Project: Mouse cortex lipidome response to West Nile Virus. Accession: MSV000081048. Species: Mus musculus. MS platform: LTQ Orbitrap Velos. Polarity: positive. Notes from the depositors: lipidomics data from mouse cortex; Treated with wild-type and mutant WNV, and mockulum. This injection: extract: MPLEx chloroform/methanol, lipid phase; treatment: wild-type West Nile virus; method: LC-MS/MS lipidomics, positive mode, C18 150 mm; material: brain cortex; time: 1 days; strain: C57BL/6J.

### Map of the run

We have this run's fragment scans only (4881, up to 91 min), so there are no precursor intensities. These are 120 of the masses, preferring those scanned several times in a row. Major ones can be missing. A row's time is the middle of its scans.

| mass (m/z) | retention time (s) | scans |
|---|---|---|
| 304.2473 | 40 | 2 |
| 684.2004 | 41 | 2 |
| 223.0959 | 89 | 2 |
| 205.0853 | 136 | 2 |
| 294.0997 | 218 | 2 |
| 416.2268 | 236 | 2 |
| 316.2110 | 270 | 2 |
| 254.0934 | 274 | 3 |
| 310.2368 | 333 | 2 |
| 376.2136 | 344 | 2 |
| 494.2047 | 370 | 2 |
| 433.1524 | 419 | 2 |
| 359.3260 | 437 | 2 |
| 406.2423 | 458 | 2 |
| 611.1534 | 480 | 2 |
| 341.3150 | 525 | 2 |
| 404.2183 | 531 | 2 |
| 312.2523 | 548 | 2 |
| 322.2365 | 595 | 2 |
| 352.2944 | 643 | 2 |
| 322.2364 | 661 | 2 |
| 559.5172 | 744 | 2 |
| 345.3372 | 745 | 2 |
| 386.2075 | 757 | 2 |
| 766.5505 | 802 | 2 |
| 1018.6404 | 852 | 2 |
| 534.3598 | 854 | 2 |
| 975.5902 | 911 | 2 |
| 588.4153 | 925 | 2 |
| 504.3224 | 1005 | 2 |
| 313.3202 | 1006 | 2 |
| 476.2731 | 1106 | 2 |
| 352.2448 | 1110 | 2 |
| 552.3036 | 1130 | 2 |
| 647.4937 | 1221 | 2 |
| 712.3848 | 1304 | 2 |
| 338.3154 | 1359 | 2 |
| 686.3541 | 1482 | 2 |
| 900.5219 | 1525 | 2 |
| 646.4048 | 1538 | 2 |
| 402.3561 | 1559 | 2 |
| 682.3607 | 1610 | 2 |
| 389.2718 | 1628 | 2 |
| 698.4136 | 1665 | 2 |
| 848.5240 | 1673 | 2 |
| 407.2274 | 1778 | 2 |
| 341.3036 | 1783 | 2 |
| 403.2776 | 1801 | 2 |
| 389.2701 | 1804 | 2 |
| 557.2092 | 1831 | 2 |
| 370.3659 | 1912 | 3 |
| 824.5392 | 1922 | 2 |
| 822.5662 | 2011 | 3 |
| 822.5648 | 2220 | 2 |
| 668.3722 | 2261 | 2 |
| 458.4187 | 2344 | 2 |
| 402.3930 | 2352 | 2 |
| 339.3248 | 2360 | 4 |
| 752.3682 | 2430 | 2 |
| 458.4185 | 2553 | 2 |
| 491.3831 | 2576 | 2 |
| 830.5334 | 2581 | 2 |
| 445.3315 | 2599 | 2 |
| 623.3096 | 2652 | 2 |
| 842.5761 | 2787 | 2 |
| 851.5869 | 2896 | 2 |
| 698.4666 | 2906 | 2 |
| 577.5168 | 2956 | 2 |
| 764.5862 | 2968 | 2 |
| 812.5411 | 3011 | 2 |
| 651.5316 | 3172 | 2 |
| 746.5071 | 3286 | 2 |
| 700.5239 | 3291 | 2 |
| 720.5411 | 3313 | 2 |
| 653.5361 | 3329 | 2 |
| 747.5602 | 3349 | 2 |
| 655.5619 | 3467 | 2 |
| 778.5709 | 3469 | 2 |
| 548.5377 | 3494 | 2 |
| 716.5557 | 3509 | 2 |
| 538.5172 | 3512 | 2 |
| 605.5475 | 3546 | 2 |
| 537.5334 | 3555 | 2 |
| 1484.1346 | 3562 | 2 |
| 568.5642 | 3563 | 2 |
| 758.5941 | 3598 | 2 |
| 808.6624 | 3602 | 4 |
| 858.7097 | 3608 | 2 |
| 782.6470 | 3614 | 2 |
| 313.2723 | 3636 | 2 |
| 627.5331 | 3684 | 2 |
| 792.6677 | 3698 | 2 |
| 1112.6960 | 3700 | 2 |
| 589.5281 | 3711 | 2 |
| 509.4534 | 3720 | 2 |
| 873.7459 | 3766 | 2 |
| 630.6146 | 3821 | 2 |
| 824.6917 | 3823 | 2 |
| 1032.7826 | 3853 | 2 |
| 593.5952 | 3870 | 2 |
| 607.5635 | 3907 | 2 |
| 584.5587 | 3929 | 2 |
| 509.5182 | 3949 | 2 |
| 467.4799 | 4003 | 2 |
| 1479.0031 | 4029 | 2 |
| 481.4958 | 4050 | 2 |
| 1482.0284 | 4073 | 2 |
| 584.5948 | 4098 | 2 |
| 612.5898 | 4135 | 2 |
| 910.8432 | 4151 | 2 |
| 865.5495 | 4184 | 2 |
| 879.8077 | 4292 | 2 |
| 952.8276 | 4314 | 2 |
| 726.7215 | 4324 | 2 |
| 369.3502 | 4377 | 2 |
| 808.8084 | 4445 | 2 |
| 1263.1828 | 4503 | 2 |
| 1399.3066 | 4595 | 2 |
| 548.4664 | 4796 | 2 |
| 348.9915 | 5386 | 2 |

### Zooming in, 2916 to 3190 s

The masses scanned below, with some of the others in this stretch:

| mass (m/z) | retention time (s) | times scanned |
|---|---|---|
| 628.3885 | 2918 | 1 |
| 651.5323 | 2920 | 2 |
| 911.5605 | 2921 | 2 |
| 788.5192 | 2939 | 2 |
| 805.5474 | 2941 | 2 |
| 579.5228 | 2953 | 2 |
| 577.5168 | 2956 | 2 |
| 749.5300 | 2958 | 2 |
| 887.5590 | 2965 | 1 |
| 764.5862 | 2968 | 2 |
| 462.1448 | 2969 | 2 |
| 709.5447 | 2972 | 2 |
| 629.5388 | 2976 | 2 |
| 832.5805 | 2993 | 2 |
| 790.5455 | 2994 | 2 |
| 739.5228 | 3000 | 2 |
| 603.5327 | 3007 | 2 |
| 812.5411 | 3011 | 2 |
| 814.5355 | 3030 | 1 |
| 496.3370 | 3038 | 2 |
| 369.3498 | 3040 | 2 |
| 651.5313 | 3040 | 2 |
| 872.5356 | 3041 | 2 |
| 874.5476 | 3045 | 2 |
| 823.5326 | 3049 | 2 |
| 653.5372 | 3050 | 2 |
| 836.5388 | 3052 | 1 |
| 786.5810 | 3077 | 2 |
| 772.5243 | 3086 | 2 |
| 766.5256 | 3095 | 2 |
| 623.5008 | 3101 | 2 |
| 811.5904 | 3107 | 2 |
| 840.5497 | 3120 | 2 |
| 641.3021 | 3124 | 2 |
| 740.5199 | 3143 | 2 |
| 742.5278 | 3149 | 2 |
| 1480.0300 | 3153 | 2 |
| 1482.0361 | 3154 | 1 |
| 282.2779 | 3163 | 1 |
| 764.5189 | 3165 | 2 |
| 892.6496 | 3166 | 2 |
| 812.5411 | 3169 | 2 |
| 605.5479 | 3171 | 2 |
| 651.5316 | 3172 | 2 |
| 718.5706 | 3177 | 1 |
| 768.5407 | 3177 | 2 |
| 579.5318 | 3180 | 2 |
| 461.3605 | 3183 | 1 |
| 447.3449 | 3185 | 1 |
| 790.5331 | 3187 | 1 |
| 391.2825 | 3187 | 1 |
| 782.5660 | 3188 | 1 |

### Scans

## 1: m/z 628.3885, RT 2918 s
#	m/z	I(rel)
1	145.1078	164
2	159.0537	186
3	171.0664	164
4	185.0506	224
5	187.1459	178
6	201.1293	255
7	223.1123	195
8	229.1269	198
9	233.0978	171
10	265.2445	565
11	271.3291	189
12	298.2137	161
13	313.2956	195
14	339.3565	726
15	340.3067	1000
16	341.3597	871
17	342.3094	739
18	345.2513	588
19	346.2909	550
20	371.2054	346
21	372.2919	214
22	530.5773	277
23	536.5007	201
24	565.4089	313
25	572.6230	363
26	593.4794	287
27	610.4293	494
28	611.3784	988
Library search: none. No formula scored well. Low-mass fragments fit 171.0664 C9H7N4+, 145.1078 C5H13N4O+.

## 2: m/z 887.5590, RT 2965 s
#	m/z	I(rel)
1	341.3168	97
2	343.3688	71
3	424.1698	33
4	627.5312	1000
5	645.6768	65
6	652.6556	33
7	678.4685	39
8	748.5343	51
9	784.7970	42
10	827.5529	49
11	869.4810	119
A weak lead: PI 38:4, C47H83O13P, [M+H]+.
Annotated peaks:
m/z 627.5312 C41H71O4+

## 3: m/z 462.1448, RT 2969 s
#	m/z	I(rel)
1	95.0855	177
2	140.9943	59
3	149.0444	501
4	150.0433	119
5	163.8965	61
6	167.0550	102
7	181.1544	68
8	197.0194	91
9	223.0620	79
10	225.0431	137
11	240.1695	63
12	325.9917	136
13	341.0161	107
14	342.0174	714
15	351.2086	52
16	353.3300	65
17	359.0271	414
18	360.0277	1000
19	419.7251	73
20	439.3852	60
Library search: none. No formula scored well. Low-mass fragments fit 149.0444 C5H9O5+, 95.0855 C7H11+.

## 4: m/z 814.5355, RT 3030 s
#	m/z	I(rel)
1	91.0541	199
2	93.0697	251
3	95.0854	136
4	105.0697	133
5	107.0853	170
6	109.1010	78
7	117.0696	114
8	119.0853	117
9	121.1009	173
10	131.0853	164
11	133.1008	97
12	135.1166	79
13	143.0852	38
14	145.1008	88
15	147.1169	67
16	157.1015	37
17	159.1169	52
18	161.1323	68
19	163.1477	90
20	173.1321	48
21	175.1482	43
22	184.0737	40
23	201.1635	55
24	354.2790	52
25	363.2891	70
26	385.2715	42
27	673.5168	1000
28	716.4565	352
Lipid: PE 42:9 (C47H76NO8P, [M+H]+).
Annotated peaks:
m/z 91.0541 C7H7+
m/z 93.0697 C7H9+
m/z 95.0854 C7H11+
m/z 105.0697 C8H9+
m/z 107.0853 C8H11+
m/z 109.1010 C8H13+
m/z 117.0696 C9H9+
m/z 119.0853 C9H11+
m/z 121.1009 C9H13+
m/z 131.0853 C10H11+
m/z 133.1008 C10H13+
m/z 135.1166 C10H15+
m/z 145.1008 C11H13+
m/z 147.1169 C11H15+
m/z 159.1169 C12H15+
m/z 161.1323 C12H17+
m/z 163.1477 C12H19+
m/z 173.1321 C13H17+
m/z 175.1482 C13H19+
m/z 201.1635 C15H21+
m/z 354.2790 C24H36NO+
m/z 363.2891 C23H39O3+
m/z 385.2715 C18H42O6P+
m/z 716.4565 C45H65O5P+•

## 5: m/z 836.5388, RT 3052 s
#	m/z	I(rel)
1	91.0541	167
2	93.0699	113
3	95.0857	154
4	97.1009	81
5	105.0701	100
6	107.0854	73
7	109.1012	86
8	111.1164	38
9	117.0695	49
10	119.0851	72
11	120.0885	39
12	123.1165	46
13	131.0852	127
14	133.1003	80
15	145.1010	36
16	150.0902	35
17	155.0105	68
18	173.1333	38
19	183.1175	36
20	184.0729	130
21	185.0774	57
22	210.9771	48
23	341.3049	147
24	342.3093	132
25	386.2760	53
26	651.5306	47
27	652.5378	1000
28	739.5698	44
Composition C46H79NO10P+; not identified further.

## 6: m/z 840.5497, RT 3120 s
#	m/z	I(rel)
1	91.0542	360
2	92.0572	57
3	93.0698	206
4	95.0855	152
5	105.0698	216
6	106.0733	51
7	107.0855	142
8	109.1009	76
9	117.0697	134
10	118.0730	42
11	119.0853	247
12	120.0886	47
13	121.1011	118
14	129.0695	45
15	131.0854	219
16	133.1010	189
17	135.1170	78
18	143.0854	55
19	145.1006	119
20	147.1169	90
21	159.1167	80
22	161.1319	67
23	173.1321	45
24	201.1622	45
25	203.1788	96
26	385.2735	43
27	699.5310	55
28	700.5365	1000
Composition C49H79NO8P+; not identified further.
Annotated peaks:
m/z 91.0542 C7H7+
m/z 93.0698 C7H9+
m/z 95.0855 C7H11+
m/z 105.0698 C8H9+
m/z 107.0855 C8H11+
m/z 109.1009 C8H13+
m/z 117.0697 C9H9+
m/z 119.0853 C9H11+
m/z 121.1011 C9H13+
m/z 129.0695 C10H9+
m/z 131.0854 C10H11+
m/z 133.1010 C10H13+
m/z 135.1170 C10H15+
m/z 143.0854 C11H11+
m/z 145.1006 C11H13+
m/z 147.1169 C11H15+
m/z 159.1167 C12H15+
m/z 161.1319 C12H17+
m/z 173.1321 C13H17+
m/z 203.1788 C15H23+
m/z 385.2735 C25H37O3+

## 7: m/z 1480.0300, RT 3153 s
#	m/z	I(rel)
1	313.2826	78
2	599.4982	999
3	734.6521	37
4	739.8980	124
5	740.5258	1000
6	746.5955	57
Ion formula probably C82H149N2O16P2+. This ion alone may not settle the call. Some main peaks are unassigned, so the spectrum may be mixed.

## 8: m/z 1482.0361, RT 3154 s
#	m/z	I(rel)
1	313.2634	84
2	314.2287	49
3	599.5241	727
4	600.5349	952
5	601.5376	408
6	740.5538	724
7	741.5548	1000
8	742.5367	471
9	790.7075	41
Ion formula probably C83H151O17P2+. This scan alone may not settle the call. Some main peaks are unassigned, so the spectrum may be mixed.

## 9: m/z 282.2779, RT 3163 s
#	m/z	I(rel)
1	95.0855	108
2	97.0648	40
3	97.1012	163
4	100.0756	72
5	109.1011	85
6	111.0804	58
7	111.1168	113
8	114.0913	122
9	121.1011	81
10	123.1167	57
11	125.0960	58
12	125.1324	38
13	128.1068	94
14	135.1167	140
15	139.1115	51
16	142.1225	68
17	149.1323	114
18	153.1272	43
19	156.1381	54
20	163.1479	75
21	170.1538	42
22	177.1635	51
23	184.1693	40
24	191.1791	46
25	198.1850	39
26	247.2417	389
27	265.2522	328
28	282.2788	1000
A weak lead: FA 18:1 amide, C18H35NO, [M+H]+.
Annotated peaks:
m/z 95.0855 C7H11+
m/z 97.0648 C6H9O+
m/z 97.1012 C7H13+
m/z 100.0756 C5H10NO+
m/z 109.1011 C8H13+
m/z 111.0804 C7H11O+
m/z 111.1168 C8H15+
m/z 114.0913 C6H12NO+
m/z 121.1011 C9H13+
m/z 123.1167 C9H15+
m/z 125.0960 C8H13O+
m/z 125.1324 C9H17+
m/z 128.1068 C7H14NO+
m/z 135.1167 C10H15+
m/z 139.1115 C9H15O+
m/z 142.1225 C8H16NO+
m/z 149.1323 C11H17+
m/z 153.1272 C10H17O+
m/z 156.1381 C9H18NO+
m/z 170.1538 C10H20NO+
m/z 184.1693 C11H22NO+
m/z 198.1850 C12H24NO+
m/z 247.2417 C18H31+
m/z 265.2522 C18H33O+
m/z 282.2788 C18H36NO+ precursor

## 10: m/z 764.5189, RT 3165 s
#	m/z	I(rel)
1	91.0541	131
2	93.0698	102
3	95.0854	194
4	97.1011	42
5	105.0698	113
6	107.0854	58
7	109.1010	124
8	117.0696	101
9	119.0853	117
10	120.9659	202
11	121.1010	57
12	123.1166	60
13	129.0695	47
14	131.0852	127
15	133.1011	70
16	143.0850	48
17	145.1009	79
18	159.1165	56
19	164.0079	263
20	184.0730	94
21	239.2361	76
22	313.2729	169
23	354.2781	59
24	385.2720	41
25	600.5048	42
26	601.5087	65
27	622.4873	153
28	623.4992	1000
Composition C43H75NO8P+; not identified further.

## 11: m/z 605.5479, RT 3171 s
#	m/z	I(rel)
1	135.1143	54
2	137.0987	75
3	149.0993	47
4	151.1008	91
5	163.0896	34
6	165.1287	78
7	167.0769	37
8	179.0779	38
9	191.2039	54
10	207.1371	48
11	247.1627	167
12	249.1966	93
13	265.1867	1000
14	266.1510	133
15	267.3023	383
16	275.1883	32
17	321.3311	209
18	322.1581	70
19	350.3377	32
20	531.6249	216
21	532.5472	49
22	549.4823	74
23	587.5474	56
Ion formula probably C39H73O4+.

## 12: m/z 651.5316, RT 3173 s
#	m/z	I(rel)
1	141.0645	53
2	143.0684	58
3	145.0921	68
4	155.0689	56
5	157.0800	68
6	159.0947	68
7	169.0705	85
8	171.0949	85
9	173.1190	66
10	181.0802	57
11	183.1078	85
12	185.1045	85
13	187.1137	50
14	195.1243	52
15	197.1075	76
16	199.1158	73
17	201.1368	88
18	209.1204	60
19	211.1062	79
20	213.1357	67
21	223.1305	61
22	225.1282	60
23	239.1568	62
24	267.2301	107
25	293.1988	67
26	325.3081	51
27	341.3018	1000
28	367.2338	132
Composition C43H71O4+; not identified further. This scan alone may not settle the call.

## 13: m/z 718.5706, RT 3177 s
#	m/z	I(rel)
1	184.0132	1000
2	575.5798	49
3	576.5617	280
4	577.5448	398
A weak lead: PC O-32:1, C40H80NO7P, [M+H]+.

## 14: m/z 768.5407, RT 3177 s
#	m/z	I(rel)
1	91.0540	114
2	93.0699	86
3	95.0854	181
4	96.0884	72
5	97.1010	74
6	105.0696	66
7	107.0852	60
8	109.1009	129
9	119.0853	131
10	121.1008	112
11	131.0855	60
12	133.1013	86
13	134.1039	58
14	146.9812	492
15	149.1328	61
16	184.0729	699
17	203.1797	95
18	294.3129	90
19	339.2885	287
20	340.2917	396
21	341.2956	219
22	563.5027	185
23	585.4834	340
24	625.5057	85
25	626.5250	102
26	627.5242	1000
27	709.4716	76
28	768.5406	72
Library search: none. No formula scored well. Mass differences fit C2H8NO4P to 627.5242. Low-mass fragments fit 149.1328 C11H17+, 133.1013 C10H13+, 131.0855 C10H11+, 121.1008 C9H13+, 119.0853 C9H11+, 109.1009 C8H13+, 107.0852 C8H11+, 105.0696 C8H9+, 97.1010 C7H13+, 95.0854 C7H11+, 93.0699 C7H9+, 91.0540 C7H7+.

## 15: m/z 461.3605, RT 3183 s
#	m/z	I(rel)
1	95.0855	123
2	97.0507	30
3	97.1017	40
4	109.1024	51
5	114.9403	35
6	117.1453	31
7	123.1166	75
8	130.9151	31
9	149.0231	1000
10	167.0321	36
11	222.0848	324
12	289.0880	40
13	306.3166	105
Ion formula probably C29H49O4+. The call may need more than this one scan.
Annotated peaks:
m/z 95.0855 C7H11+
m/z 97.1017 C7H13+
m/z 123.1166 C9H15+
m/z 149.0231 C8H5O3+
Ranked candidates for C29H48O4 [M+H]+:
1-O-decyl 2-O-undecyl benzene-1,2-dicarboxylate, CCCCCCCCCCCOC(=O)c1ccccc1C(=O)OCCCCCCCCCC: 0.20
2-henicosoxycarbonylbenzoic acid, CCCCCCCCCCCCCCCCCCCCCOC(=O)c1ccccc1C(=O)O: 0.07
2-O-heptan-2-yl 1-O-tetradecyl benzene-1,2-dicarboxylate, CCCCCCCCCCCCCCOC(=O)c1ccccc1C(=O)OC(C)CCCCC: 0.03
none of these: 0.70

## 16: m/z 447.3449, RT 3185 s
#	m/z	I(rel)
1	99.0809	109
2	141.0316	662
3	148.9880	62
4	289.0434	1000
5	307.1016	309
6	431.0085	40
Ion formula probably C28H47O4+. Some main peaks are unassigned, so the spectrum may be mixed.

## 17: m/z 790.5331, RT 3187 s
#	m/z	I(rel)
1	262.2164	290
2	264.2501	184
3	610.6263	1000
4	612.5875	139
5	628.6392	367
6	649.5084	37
Ion formula probably C45H77NO8P+. This scan alone may not settle the call. Some main peaks are unassigned, so the spectrum may be mixed.

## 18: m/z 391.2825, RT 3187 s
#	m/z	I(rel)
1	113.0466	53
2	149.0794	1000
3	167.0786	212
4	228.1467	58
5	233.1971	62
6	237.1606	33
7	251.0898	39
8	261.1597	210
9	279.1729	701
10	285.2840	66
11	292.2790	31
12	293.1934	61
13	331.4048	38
Ion formula probably C24H39O4+. This scan alone may not settle the call.

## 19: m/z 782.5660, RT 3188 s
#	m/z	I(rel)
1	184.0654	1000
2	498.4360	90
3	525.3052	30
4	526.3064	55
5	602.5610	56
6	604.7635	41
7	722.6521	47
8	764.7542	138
Ion formula probably C44H81NO8P+.
Annotated peaks:
m/z 602.5610 C36H77NO3P+

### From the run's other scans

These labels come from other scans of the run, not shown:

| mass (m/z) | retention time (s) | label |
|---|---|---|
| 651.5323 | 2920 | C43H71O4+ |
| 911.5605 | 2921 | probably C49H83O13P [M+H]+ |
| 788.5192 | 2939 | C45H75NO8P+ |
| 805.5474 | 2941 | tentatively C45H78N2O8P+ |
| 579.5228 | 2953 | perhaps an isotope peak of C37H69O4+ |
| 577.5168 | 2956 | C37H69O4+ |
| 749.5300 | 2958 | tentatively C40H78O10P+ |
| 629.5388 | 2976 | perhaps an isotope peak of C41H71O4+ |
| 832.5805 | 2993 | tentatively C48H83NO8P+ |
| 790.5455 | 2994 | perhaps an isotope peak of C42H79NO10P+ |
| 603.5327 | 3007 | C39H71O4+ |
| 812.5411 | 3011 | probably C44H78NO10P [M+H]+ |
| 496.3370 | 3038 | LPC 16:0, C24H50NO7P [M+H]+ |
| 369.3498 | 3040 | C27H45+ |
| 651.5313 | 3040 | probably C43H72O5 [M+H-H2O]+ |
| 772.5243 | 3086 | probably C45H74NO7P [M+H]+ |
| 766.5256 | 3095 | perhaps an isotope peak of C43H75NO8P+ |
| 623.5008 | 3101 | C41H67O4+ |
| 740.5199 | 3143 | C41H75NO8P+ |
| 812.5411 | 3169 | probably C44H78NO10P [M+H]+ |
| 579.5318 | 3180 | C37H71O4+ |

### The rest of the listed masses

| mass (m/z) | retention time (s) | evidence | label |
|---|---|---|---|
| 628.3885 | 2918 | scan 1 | unknown |
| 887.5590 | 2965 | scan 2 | tentatively PI 38:4, C47H83O13P [M+H]+ |
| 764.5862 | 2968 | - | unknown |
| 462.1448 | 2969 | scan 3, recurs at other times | unknown (perhaps background, or a peak's tail) |
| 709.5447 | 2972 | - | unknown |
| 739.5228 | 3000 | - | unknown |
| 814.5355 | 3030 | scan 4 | PE 42:9, C47H76NO8P [M+H]+ |
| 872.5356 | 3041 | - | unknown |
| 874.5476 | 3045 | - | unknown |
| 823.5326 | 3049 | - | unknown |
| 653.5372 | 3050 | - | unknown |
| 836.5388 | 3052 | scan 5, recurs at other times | probably C46H79NO10P+ (perhaps background, or a peak's tail) |
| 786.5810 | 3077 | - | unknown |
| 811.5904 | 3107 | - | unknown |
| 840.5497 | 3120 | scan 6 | C49H79NO8P+ |
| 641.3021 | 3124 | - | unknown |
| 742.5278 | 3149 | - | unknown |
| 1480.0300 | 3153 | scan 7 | tentatively C82H149N2O16P2+ (the spectrum may be mixed) |
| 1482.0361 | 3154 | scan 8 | tentatively C83H151O17P2+ (the spectrum may be mixed) |
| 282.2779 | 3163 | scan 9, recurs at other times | tentatively FA 18:1 amide, C18H35NO [M+H]+, usually a lab contaminant (perhaps background, or a peak's tail) |
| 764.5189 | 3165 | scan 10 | probably C43H75NO8P+ |
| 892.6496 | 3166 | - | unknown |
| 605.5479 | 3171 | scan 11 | tentatively C39H73O4+ |
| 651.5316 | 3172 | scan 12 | probably C43H71O4+ |
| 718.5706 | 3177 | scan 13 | tentatively PC O-32:1, C40H80NO7P [M+H]+ |
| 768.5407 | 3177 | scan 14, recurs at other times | unknown (perhaps background, or a peak's tail) |
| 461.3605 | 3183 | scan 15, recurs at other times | tentatively C29H49O4+ (perhaps background, or a peak's tail) |
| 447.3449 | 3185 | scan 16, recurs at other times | tentatively C28H47O4+ (the spectrum may be mixed) (perhaps background, or a peak's tail) |
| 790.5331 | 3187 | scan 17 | tentatively C45H77NO8P+ (the spectrum may be mixed) |
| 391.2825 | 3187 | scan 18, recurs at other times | tentatively C24H39O4+ (perhaps background, or a peak's tail) |
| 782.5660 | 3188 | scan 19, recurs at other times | tentatively C44H81NO8P+ (perhaps background, or a peak's tail) |